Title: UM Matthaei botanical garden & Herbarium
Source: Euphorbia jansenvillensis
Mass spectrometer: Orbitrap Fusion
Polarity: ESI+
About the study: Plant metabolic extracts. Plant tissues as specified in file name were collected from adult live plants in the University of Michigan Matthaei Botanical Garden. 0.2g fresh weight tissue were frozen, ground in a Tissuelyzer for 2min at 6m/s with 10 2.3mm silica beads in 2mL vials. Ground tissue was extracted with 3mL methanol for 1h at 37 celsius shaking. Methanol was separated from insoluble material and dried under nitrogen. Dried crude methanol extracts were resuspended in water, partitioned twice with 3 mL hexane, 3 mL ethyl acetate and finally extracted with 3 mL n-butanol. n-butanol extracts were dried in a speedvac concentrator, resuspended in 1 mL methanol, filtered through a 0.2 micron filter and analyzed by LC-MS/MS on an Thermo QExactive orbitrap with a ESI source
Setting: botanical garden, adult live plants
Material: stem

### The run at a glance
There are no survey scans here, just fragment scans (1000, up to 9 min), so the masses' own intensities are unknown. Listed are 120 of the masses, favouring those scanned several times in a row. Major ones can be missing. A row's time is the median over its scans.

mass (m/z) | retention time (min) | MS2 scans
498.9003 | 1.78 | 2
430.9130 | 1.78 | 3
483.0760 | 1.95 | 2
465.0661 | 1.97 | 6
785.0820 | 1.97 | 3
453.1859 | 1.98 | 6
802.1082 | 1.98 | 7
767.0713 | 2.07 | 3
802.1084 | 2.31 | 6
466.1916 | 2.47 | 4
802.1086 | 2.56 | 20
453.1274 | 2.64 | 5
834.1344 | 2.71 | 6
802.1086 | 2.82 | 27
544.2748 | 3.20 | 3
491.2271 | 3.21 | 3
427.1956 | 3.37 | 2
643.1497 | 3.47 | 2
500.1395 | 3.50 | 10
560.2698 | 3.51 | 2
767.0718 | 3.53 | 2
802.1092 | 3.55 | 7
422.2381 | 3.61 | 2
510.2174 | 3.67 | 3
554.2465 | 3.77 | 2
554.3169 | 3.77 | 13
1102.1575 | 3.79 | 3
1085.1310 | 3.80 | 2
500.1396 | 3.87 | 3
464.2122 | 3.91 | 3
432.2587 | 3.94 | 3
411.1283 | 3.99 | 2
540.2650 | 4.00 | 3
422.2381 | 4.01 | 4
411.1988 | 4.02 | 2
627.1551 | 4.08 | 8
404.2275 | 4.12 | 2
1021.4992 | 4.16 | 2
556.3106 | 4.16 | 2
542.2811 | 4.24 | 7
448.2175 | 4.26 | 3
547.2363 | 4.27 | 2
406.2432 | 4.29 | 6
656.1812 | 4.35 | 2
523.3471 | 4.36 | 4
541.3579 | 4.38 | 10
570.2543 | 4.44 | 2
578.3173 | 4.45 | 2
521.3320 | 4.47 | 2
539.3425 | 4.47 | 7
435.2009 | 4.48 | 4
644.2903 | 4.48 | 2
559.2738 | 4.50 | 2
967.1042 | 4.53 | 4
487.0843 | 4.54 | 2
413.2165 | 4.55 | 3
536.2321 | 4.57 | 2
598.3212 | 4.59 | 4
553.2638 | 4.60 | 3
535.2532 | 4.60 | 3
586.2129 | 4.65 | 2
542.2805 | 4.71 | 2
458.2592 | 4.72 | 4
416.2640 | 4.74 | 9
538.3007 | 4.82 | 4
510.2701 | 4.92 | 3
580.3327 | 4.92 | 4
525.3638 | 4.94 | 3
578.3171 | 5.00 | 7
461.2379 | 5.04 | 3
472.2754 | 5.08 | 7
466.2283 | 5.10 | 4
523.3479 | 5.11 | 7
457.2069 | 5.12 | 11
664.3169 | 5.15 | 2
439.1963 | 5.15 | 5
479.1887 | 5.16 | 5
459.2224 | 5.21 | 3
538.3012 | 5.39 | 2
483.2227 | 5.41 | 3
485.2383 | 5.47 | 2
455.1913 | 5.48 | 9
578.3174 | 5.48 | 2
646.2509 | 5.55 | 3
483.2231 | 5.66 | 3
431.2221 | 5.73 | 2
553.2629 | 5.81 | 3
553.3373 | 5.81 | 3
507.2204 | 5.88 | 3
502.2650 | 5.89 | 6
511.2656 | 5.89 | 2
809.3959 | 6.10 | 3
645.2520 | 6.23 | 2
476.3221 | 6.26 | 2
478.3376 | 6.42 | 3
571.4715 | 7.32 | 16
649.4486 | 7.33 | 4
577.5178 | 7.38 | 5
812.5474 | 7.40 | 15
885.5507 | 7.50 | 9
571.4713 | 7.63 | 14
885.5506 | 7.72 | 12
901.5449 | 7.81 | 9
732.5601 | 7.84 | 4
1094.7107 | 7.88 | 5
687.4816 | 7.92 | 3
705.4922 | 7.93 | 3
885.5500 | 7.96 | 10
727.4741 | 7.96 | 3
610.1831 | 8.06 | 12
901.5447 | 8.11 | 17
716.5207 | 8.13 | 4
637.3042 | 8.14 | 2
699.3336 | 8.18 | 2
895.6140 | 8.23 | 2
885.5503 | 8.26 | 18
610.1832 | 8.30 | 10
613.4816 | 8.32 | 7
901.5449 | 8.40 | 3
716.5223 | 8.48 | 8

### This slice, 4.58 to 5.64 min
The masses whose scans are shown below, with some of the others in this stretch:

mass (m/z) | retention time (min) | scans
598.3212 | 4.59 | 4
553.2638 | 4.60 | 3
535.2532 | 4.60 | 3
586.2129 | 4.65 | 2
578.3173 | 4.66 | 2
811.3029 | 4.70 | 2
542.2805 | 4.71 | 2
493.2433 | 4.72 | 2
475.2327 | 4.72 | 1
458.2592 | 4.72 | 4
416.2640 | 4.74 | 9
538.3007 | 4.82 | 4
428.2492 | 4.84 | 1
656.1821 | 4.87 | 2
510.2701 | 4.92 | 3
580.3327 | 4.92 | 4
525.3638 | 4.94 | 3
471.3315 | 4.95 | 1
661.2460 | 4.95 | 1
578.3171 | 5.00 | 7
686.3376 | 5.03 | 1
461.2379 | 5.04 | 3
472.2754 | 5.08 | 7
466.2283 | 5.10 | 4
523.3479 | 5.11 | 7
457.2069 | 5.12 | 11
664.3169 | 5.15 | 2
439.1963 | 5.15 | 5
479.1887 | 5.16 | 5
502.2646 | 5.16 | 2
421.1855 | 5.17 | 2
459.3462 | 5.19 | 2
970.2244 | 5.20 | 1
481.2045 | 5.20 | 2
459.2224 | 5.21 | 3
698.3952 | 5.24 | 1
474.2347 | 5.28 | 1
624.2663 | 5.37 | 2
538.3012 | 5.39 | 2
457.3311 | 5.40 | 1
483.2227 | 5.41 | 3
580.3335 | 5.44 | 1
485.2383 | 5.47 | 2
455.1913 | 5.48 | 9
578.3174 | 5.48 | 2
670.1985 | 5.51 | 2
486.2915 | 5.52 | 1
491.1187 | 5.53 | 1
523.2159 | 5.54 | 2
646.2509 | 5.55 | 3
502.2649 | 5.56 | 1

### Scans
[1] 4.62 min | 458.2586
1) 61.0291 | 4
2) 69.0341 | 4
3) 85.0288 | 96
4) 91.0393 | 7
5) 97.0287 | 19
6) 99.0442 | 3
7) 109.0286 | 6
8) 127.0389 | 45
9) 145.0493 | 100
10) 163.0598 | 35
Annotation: C19H40NO11+; most likely C19H36O11 as [M+NH4]+. No structure assigned. Confidence 0.98. Likely class: Fatty Acyls.
Annotated peaks:
  69.0341 = C4H5O+
  85.0288 = C4H5O2+
  91.0393 = C3H7O3+
  97.0287 = C5H5O2+
  109.0286 = C6H5O2+
  127.0389 = C6H7O3+
  145.0493 = C6H9O4+
  163.0598 = C6H11O5+

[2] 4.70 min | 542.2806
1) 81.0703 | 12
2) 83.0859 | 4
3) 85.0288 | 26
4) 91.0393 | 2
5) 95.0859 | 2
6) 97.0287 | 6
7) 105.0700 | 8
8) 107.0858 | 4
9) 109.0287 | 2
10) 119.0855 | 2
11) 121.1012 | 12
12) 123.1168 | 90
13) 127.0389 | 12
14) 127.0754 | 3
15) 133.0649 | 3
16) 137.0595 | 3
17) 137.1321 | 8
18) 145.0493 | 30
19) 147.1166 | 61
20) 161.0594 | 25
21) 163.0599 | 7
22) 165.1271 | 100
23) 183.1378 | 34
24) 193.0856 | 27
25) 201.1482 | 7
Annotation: C23H44NO13+; most likely C23H40O13 as [M+NH4]+. No structure assigned. Confidence 0.98.
Annotated peaks:
  81.0703 = C6H9+
  83.0859 = C6H11+
  85.0288 = C4H5O2+
  97.0287 = C5H5O2+
  105.0700 = C8H9+
  121.1012 = C9H13+
  123.1168 = C9H15+
  127.0389 = C6H7O3+
  137.1321 = C10H17+
  145.0493 = C6H9O4+
  147.1166 = C11H15+
  161.0594 = C10H9O2+
  163.0599 = C6H11O5+
  165.1271 = C11H17O+
  183.1378 = C11H19O2+
  193.0856 = C11H13O3+
  201.1482 = C11H21O3+

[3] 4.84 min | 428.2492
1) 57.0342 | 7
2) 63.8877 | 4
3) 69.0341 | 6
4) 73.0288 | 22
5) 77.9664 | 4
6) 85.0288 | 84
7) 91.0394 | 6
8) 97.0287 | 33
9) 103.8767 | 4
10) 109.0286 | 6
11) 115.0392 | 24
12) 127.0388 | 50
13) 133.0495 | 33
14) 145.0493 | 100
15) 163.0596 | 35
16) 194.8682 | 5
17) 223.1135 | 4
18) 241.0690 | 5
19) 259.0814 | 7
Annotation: C18H38NO10+; most likely C18H34O10 as [M+NH4]+. No structure assigned. Confidence 0.98. Likely class: Fatty Acyls.
Annotated peaks:
  57.0342 = C3H5O+
  69.0341 = C4H5O+
  73.0288 = C3H5O2+
  85.0288 = C4H5O2+
  91.0394 = C3H7O3+
  97.0287 = C5H5O2+
  109.0286 = C6H5O2+
  115.0392 = C5H7O3+
  127.0388 = C6H7O3+
  133.0495 = C5H9O4+
  145.0493 = C6H9O4+
  163.0596 = C6H11O5+

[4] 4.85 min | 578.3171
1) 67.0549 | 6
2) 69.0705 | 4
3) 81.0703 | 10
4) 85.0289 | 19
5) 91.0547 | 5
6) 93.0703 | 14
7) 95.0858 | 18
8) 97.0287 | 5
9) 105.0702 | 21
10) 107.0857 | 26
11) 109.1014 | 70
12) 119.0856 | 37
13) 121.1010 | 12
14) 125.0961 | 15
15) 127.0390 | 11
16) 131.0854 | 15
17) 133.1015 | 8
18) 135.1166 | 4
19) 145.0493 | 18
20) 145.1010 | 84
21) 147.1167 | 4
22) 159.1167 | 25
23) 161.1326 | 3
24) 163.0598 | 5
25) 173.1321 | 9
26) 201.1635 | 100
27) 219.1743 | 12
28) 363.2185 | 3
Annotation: C27H48NO12+; most likely C27H44O12 as [M+NH4]+. No structure assigned. Confidence 0.85.
Annotated peaks:
  67.0549 = C5H7+
  81.0703 = C6H9+
  85.0289 = C4H5O2+
  91.0547 = C7H7+
  93.0703 = C7H9+
  95.0858 = C7H11+
  97.0287 = C5H5O2+
  105.0702 = C8H9+
  107.0857 = C8H11+
  109.1014 = C8H13+
  119.0856 = C9H11+
  121.1010 = C9H13+
  125.0961 = C8H13O+
  127.0390 = C6H7O3+
  131.0854 = C10H11+
  133.1015 = C10H13+
  135.1166 = C10H15+
  145.0493 = C6H9O4+
  145.1010 = C11H13+
  147.1167 = C11H15+
  159.1167 = C12H15+
  163.0598 = C6H11O5+
  173.1321 = C13H17+
  201.1635 = C15H21+
  219.1743 = C15H23O+

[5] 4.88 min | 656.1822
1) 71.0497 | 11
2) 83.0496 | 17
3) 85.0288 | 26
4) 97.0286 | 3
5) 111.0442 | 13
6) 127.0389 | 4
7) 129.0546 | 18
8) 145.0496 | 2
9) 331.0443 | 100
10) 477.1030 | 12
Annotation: C28H34NO17+; most likely C28H30O17 as [M+NH4]+. No structure assigned. Confidence 0.99. Likely class: Tannins.
Annotated peaks:
  71.0497 = C4H7O+
  83.0496 = C5H7O+
  85.0288 = C4H5O2+
  111.0442 = C6H7O2+
  127.0389 = C6H7O3+
  129.0546 = C6H9O3+
  331.0443 = C16H11O8+
  477.1030 = C22H21O12+

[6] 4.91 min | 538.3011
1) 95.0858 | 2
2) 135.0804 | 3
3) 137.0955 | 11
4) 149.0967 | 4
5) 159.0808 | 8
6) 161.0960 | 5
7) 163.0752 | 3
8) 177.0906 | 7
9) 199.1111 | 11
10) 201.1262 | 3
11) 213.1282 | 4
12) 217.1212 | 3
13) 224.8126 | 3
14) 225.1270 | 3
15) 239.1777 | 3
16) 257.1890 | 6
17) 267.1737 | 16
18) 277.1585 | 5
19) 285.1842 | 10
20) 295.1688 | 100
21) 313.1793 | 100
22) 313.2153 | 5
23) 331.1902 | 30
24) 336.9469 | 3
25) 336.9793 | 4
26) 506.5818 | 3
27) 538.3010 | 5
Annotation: C28H44NO9+; most likely C28H40O9 as [M+NH4]+. No structure assigned. Confidence 0.99. Likely class: Prenol lipids.
Annotated peaks:
  137.0955 = C9H13O+
  159.0808 = C11H11O+
  161.0960 = C11H13O+
  177.0906 = C11H13O2+
  199.1111 = C14H15O+
  213.1282 = C15H17O+
  257.1890 = C18H25O+
  267.1737 = C19H23O+
  277.1585 = C20H21O+
  285.1842 = C19H25O2+
  295.1688 = C20H23O2+
  313.1793 = C20H25O3+
  313.2153 = C21H29O2+
  331.1902 = C20H27O4+
  538.3010 = precursor

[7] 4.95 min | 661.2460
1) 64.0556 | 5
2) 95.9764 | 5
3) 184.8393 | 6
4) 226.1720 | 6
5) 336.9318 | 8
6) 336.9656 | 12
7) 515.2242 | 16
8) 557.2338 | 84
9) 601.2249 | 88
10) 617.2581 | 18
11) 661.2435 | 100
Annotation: C31H42NaO14+; most likely C31H42O14 as [M+Na]+. No structure assigned. Confidence 0.95.
Annotated peaks:
  515.2242 = C26H36NaO9+
  557.2338 = C28H38NaO10+
  601.2249 = C29H38NaO12+ loss of C2H4O2
  617.2581 = C30H42NaO12+ loss of CO2
  661.2435 = precursor

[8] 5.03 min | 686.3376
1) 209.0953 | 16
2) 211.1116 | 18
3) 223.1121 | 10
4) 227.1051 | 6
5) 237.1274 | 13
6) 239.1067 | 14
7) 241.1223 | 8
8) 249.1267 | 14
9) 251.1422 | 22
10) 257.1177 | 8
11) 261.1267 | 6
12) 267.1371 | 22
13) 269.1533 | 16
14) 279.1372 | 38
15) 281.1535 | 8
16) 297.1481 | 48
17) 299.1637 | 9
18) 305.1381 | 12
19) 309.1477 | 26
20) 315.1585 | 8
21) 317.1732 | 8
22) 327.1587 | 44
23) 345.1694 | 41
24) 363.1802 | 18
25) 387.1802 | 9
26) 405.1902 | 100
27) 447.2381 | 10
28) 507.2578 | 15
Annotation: Best ion formula, uncertain: C33H52NO14+. Confidence 0.79.
Annotated peaks:
  209.0953 = C15H13O+
  211.1116 = C15H15O+
  223.1121 = C16H15O+
  237.1274 = C17H17O+
  239.1067 = C16H15O2+
  241.1223 = C16H17O2+
  249.1267 = C18H17O+
  251.1422 = C18H19O+
  257.1177 = C16H17O3+
  261.1267 = C19H17O+
  267.1371 = C18H19O2+
  269.1533 = C18H21O2+
  279.1372 = C19H19O2+
  281.1535 = C19H21O2+
  297.1481 = C19H21O3+
  299.1637 = C19H23O3+
  305.1381 = C17H21O5+
  309.1477 = C20H21O3+
  315.1585 = C19H23O4+
  327.1587 = C20H23O4+
  345.1694 = C20H25O5+
  363.1802 = C20H27O6+
  387.1802 = C22H27O6+
  405.1902 = C22H29O7+
  447.2381 = C25H35O7+
  507.2578 = C27H39O9+

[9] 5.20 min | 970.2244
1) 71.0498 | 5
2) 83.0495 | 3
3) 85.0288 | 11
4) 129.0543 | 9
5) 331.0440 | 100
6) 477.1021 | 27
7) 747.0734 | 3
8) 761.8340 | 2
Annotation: C44H44NO24+; most likely C22H20O12 as [2M+NH4]+. No structure assigned. This ion alone may not settle the call. Confidence 0.70.
Annotated peaks:
  71.0498 = C4H7O+
  85.0288 = C4H5O2+
  129.0543 = C6H9O3+
  331.0440 = C16H11O8+
  477.1021 = C22H21O12+

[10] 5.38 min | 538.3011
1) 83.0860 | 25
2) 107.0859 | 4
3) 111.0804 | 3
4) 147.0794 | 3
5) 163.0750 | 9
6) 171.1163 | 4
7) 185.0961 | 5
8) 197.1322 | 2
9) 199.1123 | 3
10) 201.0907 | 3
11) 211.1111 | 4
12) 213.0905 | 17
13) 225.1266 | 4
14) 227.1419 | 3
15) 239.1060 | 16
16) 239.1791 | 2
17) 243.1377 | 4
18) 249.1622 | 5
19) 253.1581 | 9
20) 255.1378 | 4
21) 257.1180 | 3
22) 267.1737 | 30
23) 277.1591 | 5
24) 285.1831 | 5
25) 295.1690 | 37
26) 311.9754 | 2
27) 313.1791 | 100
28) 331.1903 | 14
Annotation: C28H44NO9+; most likely C28H40O9 as [M+NH4]+. No structure assigned. Confidence 0.98. Likely class: Prenol lipids.
Annotated peaks:
  83.0860 = C6H11+
  107.0859 = C8H11+
  163.0750 = C10H11O2+
  171.1163 = C13H15+
  185.0961 = C13H13O+
  211.1111 = C15H15O+
  213.0905 = C14H13O2+
  225.1266 = C16H17O+
  239.1060 = C16H15O2+
  253.1581 = C18H21O+
  255.1378 = C17H19O2+
  267.1737 = C19H23O+
  277.1591 = C20H21O+
  295.1690 = C20H23O2+
  313.1791 = C20H25O3+
  331.1903 = C20H27O4+

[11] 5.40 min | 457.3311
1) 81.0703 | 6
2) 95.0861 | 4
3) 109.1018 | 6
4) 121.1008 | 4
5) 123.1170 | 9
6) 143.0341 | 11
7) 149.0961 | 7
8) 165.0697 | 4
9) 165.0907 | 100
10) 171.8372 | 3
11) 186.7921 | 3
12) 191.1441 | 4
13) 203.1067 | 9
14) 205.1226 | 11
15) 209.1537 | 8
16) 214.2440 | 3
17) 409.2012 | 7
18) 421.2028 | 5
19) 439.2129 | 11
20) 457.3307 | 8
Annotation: Best ion formula, uncertain: C29H45O4+. Confidence 0.82. Likely class: Prenol lipids.
Annotated peaks:
  81.0703 = C6H9+
  95.0861 = C7H11+
  109.1018 = C8H13+
  123.1170 = C9H15+
  143.0341 = C6H7O4+
  149.0961 = C10H13O+
  165.0907 = C10H13O2+
  203.1067 = C13H15O2+
  205.1226 = C13H17O2+
  209.1537 = C13H21O2+
  457.3307 = precursor
Possible structures for C29H44O4 [M+H]+ (probability):
  CC(=CCCC(C)=CCCC1(C)CCc2c(C)c(O)c(C)c(C)c2O1)CCC=C(CO)CO (21%)
  CC(=CCCC1(C)CCc2c(C)c(O)c(C)c(C)c2O1)CCC=C(C)CCCC(C)C(=O)O (in silico) (7%)
  none of these (72%)

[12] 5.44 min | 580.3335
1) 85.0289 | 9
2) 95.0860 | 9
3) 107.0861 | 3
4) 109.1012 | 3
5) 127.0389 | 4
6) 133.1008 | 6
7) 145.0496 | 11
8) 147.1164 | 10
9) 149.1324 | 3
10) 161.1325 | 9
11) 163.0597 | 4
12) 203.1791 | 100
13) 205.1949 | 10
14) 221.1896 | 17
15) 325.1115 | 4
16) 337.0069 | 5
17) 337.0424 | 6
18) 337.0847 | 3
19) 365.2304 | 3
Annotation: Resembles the [M+NH4]+ spectrum of Lyciumoside I (C=CC(C)(CCC=C(C)CCC=C(C)CCC=C(C)COC1OC(CO)C(O)C(O)C1O)OC1OC(CO)C(O)C(O)C1O, m/z 648.3954); the precursor differs by -C5H8. (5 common, 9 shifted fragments) Likely C27H46O12, observed as [M+NH4]+. Treat the relationship as a lead only.
Annotated peaks:
  95.0860 = C7H11+
  107.0861 = C8H11+
  109.1012 = C8H13+
  133.1008 = C10H13+
  145.0496 = C6H9O4+
  147.1164 = C11H15+
  149.1324 = C11H17+
  161.1325 = C12H17+
  163.0597 = C6H11O5+
  203.1791 = C15H23+
  205.1949 = C15H25+
  221.1896 = C15H25O+

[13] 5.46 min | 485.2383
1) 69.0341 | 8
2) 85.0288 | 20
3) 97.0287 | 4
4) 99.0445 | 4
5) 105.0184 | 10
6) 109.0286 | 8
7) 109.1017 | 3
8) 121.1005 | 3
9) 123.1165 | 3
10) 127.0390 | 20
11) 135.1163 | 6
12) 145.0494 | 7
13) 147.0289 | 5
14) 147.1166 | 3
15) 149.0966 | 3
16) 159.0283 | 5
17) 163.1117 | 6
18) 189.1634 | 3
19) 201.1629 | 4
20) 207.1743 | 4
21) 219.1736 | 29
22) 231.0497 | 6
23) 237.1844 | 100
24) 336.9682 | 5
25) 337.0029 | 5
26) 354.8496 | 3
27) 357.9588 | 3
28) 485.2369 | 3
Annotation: C24H37O10+; most likely C24H36O10 as [M+H]+. No structure assigned. Confidence 0.94. Likely class: Prenol lipids.
Annotated peaks:
  69.0341 = C4H5O+
  85.0288 = C4H5O2+
  97.0287 = C5H5O2+
  99.0445 = C5H7O2+
  105.0184 = C3H5O4+
  109.0286 = C6H5O2+
  127.0390 = C6H7O3+
  135.1163 = C10H15+
  145.0494 = C6H9O4+
  147.0289 = C5H7O5+
  159.0283 = C6H7O5+
  163.1117 = C11H15O+
  219.1736 = C15H23O+
  231.0497 = C9H11O7+
  237.1844 = C15H25O2+
  485.2369 = precursor

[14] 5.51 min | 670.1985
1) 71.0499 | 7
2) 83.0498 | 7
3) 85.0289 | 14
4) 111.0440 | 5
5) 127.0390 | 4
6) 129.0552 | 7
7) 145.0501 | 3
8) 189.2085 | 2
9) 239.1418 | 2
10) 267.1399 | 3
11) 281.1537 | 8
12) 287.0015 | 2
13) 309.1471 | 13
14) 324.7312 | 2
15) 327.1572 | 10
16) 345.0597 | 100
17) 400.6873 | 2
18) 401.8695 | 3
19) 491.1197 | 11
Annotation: C29H36NO17+; most likely C29H32O17 as [M+NH4]+. No structure assigned. Confidence 0.94.
Annotated peaks:
  71.0499 = C4H7O+
  83.0498 = C5H7O+
  85.0289 = C4H5O2+
  111.0440 = C6H7O2+
  127.0390 = C6H7O3+
  129.0552 = C6H9O3+
  281.1537 = C19H21O2+
  345.0597 = C17H13O8+
  491.1197 = C23H23O12+

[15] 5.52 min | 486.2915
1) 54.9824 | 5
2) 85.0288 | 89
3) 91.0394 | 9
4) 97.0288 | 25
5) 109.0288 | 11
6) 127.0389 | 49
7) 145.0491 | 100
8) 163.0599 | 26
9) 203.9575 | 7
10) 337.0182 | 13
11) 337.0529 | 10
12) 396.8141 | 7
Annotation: [M+NH4]+ of C21H40O11; a weak lead is CCCCCCCCCOC1OC(CO)C(OC2OC(CO)C(O)C(O)C2O)C(O)C1O or something close to it. Confidence 0.51. Likely class: Fatty Acyls.
Annotated peaks:
  85.0288 = C4H5O2+
  91.0394 = C3H7O3+
  97.0288 = C5H5O2+
  109.0288 = C6H5O2+
  127.0389 = C6H7O3+
  145.0491 = C6H9O4+
  163.0599 = C6H11O5+
Possible structures for C21H40O11 [M+NH4]+ (probability):
  CCCCCCCCCOC1OC(CO)C(OC2OC(CO)C(O)C(O)C2O)C(O)C1O (14%)
  none of these (86%)

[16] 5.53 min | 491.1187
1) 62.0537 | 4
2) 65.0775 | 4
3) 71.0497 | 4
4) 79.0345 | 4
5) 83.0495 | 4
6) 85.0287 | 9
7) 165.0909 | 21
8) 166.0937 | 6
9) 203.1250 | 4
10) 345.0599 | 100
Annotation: The ion is C23H23O12+. Confidence 0.91.
Annotated peaks:
  71.0497 = C4H7O+
  85.0287 = C4H5O2+
  165.0909 = C10H13O2+
  345.0599 = C17H13O8+
Possible structures for C23H22O12 [M+H]+ (probability):
  COc1c(-c2ccc(OC3OC(C)C(O)C(O)C3O)c(O)c2)oc2cc3c(c(O)c2c1=O)OCO3 (6%)
  COc1cc2c(=O)oc3c(OC)c(OC4OC(C)C(O)C(O)C4O)cc4c(=O)oc(c1OC)c2c34 (in silico) (5%)
  none of these (89%)

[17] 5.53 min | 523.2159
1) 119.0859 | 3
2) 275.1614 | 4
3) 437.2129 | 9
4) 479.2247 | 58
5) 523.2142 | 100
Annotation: C24H36NaO11+; most likely C24H36O11 as [M+Na]+. No structure assigned. Confidence 0.96.
Annotated peaks:
  119.0859 = C9H11+
  275.1614 = C15H24NaO3+
  437.2129 = C21H34NaO8+ loss of C3H2O3
  479.2247 = C23H36NaO9+ loss of CO2
  523.2142 = precursor

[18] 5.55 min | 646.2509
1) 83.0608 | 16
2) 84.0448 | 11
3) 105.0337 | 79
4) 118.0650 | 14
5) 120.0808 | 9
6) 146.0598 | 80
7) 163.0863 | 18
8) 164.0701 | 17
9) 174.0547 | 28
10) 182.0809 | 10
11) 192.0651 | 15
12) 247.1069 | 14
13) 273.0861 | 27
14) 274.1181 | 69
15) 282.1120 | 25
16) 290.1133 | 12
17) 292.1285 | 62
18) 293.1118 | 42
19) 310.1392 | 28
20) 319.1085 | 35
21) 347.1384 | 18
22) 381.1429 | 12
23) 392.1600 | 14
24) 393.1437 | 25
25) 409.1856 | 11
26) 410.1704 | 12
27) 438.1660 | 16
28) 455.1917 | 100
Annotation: By mass alone: 120.0808 C8H10N+, 118.0650 C8H8N+, 84.0448 C4H6NO+, 83.0608 C4H7N2+. Formula candidates: C33H36N5O9+, score 0.17. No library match.

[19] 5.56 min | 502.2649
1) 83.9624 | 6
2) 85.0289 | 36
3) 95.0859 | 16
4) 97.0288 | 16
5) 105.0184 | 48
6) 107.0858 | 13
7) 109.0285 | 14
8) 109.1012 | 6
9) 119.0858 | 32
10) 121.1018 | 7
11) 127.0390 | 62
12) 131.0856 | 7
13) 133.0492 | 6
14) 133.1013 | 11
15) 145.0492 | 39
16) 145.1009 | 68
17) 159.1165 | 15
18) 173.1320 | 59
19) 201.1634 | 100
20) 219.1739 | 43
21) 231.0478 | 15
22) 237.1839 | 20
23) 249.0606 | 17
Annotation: C24H40NO10+; most likely C24H36O10 as [M+NH4]+. No structure assigned. Confidence 0.96. Likely class: Prenol lipids.
Annotated peaks:
  85.0289 = C4H5O2+
  95.0859 = C7H11+
  97.0288 = C5H5O2+
  105.0184 = C3H5O4+
  107.0858 = C8H11+
  109.0285 = C6H5O2+
  109.1012 = C8H13+
  119.0858 = C9H11+
  121.1018 = C9H13+
  127.0390 = C6H7O3+
  131.0856 = C10H11+
  133.0492 = C5H9O4+
  133.1013 = C10H13+
  145.0492 = C6H9O4+
  145.1009 = C11H13+
  159.1165 = C12H15+
  173.1320 = C13H17+
  201.1634 = C15H21+
  219.1739 = C15H23O+
  237.1839 = C15H25O2+
  249.0606 = C9H13O8+

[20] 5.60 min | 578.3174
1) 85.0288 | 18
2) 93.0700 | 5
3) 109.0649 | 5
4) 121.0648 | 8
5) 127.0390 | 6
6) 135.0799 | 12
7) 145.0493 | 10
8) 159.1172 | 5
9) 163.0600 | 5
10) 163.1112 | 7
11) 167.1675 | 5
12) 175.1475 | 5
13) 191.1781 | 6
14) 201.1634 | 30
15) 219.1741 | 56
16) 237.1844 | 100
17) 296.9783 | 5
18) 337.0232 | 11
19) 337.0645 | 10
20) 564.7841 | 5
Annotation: C27H48NO12+; most likely C27H44O12 as [M+NH4]+. No structure assigned. Confidence 0.72. Likely class: Prenol lipids.
Annotated peaks:
  85.0288 = C4H5O2+
  93.0700 = C7H9+
  109.0649 = C7H9O+
  121.0648 = C8H9O+
  127.0390 = C6H7O3+
  135.0799 = C9H11O+
  145.0493 = C6H9O4+
  159.1172 = C12H15+
  163.0600 = C6H11O5+
  163.1112 = C11H15O+
  175.1475 = C13H19+
  201.1634 = C15H21+
  219.1741 = C15H23O+
  237.1844 = C15H25O2+

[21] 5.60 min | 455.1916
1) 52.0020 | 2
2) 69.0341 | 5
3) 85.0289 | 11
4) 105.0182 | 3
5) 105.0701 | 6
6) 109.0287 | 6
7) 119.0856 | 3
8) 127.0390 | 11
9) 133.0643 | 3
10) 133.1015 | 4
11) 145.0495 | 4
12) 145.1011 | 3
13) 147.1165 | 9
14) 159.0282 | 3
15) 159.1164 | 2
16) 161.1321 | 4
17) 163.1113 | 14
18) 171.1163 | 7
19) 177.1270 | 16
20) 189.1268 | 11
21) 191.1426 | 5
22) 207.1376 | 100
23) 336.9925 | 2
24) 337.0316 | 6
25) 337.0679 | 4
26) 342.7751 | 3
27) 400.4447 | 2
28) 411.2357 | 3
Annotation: Best ion formula, uncertain: C22H31O10+. Confidence 0.80.
Annotated peaks:
  69.0341 = C4H5O+
  85.0289 = C4H5O2+
  105.0701 = C8H9+
  109.0287 = C6H5O2+
  127.0390 = C6H7O3+
  145.0495 = C6H9O4+
  147.1165 = C11H15+
  163.1113 = C11H15O+
  171.1163 = C13H15+
  177.1270 = C12H17O+
  189.1268 = C13H17O+
  191.1426 = C13H19O+
  207.1376 = C13H19O2+

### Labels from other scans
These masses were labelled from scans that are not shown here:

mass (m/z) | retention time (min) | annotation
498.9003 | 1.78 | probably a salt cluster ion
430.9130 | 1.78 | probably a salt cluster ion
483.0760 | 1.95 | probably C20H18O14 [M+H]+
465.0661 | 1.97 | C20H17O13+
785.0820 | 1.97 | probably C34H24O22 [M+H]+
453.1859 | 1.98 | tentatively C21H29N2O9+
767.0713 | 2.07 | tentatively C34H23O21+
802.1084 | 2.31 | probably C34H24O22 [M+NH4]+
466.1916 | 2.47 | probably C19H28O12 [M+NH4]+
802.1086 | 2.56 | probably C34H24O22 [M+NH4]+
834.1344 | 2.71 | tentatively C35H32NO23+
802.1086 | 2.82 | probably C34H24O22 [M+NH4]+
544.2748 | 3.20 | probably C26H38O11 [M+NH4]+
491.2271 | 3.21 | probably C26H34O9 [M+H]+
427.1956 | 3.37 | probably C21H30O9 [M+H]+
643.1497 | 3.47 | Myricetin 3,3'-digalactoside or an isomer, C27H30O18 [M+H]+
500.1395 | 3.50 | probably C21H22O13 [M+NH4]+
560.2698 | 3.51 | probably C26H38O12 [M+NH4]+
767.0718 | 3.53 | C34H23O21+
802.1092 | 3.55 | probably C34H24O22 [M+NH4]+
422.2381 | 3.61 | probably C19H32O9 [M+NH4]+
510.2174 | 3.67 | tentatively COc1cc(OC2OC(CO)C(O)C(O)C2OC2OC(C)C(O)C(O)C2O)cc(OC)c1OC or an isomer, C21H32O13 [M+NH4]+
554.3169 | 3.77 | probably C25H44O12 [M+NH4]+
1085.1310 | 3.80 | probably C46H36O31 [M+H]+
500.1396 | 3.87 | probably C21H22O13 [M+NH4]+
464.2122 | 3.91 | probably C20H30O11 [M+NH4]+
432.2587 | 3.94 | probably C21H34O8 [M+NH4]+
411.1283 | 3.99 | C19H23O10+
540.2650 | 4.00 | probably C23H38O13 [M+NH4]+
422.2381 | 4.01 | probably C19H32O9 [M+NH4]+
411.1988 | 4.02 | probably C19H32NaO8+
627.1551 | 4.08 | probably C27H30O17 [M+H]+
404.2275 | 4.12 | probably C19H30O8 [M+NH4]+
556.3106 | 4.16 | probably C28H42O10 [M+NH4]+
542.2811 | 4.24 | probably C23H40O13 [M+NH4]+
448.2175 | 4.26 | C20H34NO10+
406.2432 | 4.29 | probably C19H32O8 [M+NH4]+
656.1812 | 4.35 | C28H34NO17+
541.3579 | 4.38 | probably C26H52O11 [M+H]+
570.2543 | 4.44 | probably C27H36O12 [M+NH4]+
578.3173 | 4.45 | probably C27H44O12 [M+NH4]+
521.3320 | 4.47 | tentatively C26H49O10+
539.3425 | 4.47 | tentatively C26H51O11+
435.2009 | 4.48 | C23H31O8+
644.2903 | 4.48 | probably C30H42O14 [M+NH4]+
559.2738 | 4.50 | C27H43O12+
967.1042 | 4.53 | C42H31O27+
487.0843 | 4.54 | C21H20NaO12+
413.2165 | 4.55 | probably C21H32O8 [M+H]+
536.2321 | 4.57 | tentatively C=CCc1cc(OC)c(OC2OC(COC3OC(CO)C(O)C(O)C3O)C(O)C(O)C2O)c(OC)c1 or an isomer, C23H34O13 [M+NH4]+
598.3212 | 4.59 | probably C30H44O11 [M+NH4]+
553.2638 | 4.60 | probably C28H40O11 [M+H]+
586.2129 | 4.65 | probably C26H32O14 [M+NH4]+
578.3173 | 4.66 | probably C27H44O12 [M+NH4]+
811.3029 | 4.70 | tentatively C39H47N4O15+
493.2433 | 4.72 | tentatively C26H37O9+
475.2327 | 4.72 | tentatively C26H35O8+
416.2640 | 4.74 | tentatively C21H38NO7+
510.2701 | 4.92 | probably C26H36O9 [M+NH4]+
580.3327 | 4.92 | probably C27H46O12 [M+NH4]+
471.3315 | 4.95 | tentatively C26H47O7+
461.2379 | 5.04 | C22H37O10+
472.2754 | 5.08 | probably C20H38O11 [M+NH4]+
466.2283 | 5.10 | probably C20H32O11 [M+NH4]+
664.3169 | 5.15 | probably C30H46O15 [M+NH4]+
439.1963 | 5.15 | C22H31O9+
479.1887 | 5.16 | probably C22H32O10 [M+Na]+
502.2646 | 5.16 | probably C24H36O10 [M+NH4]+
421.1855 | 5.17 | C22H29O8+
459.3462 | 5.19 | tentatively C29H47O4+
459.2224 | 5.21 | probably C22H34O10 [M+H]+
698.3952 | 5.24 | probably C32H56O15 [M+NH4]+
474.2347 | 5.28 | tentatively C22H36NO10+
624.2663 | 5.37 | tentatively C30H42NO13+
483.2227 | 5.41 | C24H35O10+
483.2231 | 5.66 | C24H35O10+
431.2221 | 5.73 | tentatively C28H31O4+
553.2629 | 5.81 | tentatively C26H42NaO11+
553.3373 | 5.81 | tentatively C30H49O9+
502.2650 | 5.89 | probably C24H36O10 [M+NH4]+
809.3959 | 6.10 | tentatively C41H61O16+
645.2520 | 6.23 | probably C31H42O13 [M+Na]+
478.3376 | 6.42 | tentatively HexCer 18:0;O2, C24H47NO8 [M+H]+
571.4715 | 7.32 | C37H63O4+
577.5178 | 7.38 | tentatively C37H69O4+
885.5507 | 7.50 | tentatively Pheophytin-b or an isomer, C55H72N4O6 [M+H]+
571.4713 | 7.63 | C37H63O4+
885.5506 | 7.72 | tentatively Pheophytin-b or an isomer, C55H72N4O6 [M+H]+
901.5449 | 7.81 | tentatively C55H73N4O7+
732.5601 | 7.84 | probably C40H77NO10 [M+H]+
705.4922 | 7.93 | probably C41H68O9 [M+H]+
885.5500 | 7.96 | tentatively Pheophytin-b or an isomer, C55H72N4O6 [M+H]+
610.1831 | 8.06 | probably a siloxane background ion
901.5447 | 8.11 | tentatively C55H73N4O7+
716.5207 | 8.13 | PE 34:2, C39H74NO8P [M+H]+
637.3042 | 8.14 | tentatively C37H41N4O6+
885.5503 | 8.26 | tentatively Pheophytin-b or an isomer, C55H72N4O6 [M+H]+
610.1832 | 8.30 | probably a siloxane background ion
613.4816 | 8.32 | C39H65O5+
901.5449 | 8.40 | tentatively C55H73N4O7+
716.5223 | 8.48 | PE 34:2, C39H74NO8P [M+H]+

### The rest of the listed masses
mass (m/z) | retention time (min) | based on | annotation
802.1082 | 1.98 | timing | probably [M+NH4]+ of the molecule that gives 785.0820 (C34H24O22)
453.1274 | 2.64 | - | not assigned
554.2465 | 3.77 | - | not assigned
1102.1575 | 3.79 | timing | probably [M+NH4]+ of the molecule that gives 1085.1310 (C46H36O31)
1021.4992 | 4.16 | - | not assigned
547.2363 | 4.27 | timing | probably [M+Na]+ of the molecule that gives 542.2811 (C23H40O13)
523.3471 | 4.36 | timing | probably [M+H-H2O]+ of the molecule that gives 541.3579 (C26H52O11)
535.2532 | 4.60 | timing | probably [M+H-H2O]+ of the molecule that gives 553.2638 (C28H40O11)
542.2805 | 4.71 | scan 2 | probably C23H40O13 [M+NH4]+
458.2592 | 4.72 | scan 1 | probably C19H36O11 [M+NH4]+
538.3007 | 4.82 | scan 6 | probably C28H40O9 [M+NH4]+
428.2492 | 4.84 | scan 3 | probably C18H34O10 [M+NH4]+
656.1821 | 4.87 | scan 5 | probably C28H30O17 [M+NH4]+
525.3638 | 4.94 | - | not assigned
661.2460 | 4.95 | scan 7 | probably C31H42O14 [M+Na]+
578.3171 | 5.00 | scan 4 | probably C27H44O12 [M+NH4]+
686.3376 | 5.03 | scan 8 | tentatively C33H52NO14+
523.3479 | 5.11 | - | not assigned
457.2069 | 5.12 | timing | probably [M+H]+ of the molecule that gives 479.1887 (C22H32O10)
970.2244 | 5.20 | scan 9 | probably C22H20O12 [2M+NH4]+
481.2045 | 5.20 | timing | probably [M+Na]+ of the molecule that gives 459.2224 (C22H34O10)
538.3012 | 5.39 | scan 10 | probably C28H40O9 [M+NH4]+
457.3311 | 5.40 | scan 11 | tentatively C29H45O4+
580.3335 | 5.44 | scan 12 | probably C27H46O12 [M+NH4]+
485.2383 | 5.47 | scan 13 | probably C24H36O10 [M+H]+
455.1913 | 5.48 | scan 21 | tentatively C22H31O10+
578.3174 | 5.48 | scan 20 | probably C27H44O12 [M+NH4]+
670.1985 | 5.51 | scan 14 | probably C29H32O17 [M+NH4]+
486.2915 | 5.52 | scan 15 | tentatively CCCCCCCCCOC1OC(CO)C(OC2OC(CO)C(O)C(O)C2O)C(O)C1O or an isomer, C21H40O11 [M+NH4]+
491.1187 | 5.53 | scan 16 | C23H23O12+
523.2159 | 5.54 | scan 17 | probably C24H36O11 [M+Na]+
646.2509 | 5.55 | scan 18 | not assigned
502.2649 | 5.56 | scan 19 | probably C24H36O10 [M+NH4]+
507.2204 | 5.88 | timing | probably [M+Na]+ of the molecule that gives 502.2650 (C24H36O10)
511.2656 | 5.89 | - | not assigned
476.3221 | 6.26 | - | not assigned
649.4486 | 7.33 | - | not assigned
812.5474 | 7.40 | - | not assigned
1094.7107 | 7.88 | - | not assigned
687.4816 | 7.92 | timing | probably [M+H-H2O]+ of the molecule that gives 705.4922 (C41H68O9)
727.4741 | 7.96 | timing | probably [M+Na]+ of the molecule that gives 705.4922 (C41H68O9)
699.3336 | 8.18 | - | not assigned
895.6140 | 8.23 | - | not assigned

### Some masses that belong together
- At 1.97 min, 2 masses probably come from one molecule, C34H24O22: 785.0820 [M+H]+ and 802.1082 [M+NH4]+.
- At 3.80 min, 2 masses probably come from one molecule, C46H36O31: 1085.1310 [M+H]+ and 1102.1575 [M+NH4]+.
- At 4.24 min, 2 masses probably come from one molecule, C23H40O13: 542.2811 [M+NH4]+ and 547.2363 [M+Na]+.
- At 4.38 min, 2 masses probably come from one molecule, C26H52O11: 541.3579 [M+H]+ and 523.3471 [M+H-H2O]+.
- At 4.60 min, 2 masses probably come from one molecule, C28H40O11: 553.2638 [M+H]+ and 535.2532 [M+H-H2O]+.
- At 5.16 min, 2 masses probably come from one molecule, C22H32O10: 479.1887 [M+Na]+ and 457.2069 [M+H]+.
- At 5.21 min, 2 masses probably come from one molecule, C22H34O10: 459.2224 [M+H]+ and 481.2045 [M+Na]+.
- At 5.89 min, 2 masses probably come from one molecule, C24H36O10: 502.2650 [M+NH4]+ and 507.2204 [M+Na]+.
- At 7.93 min, 3 masses probably come from one molecule, C41H68O9: 705.4922 [M+H]+, 727.4741 [M+Na]+ and 687.4816 [M+H-H2O]+.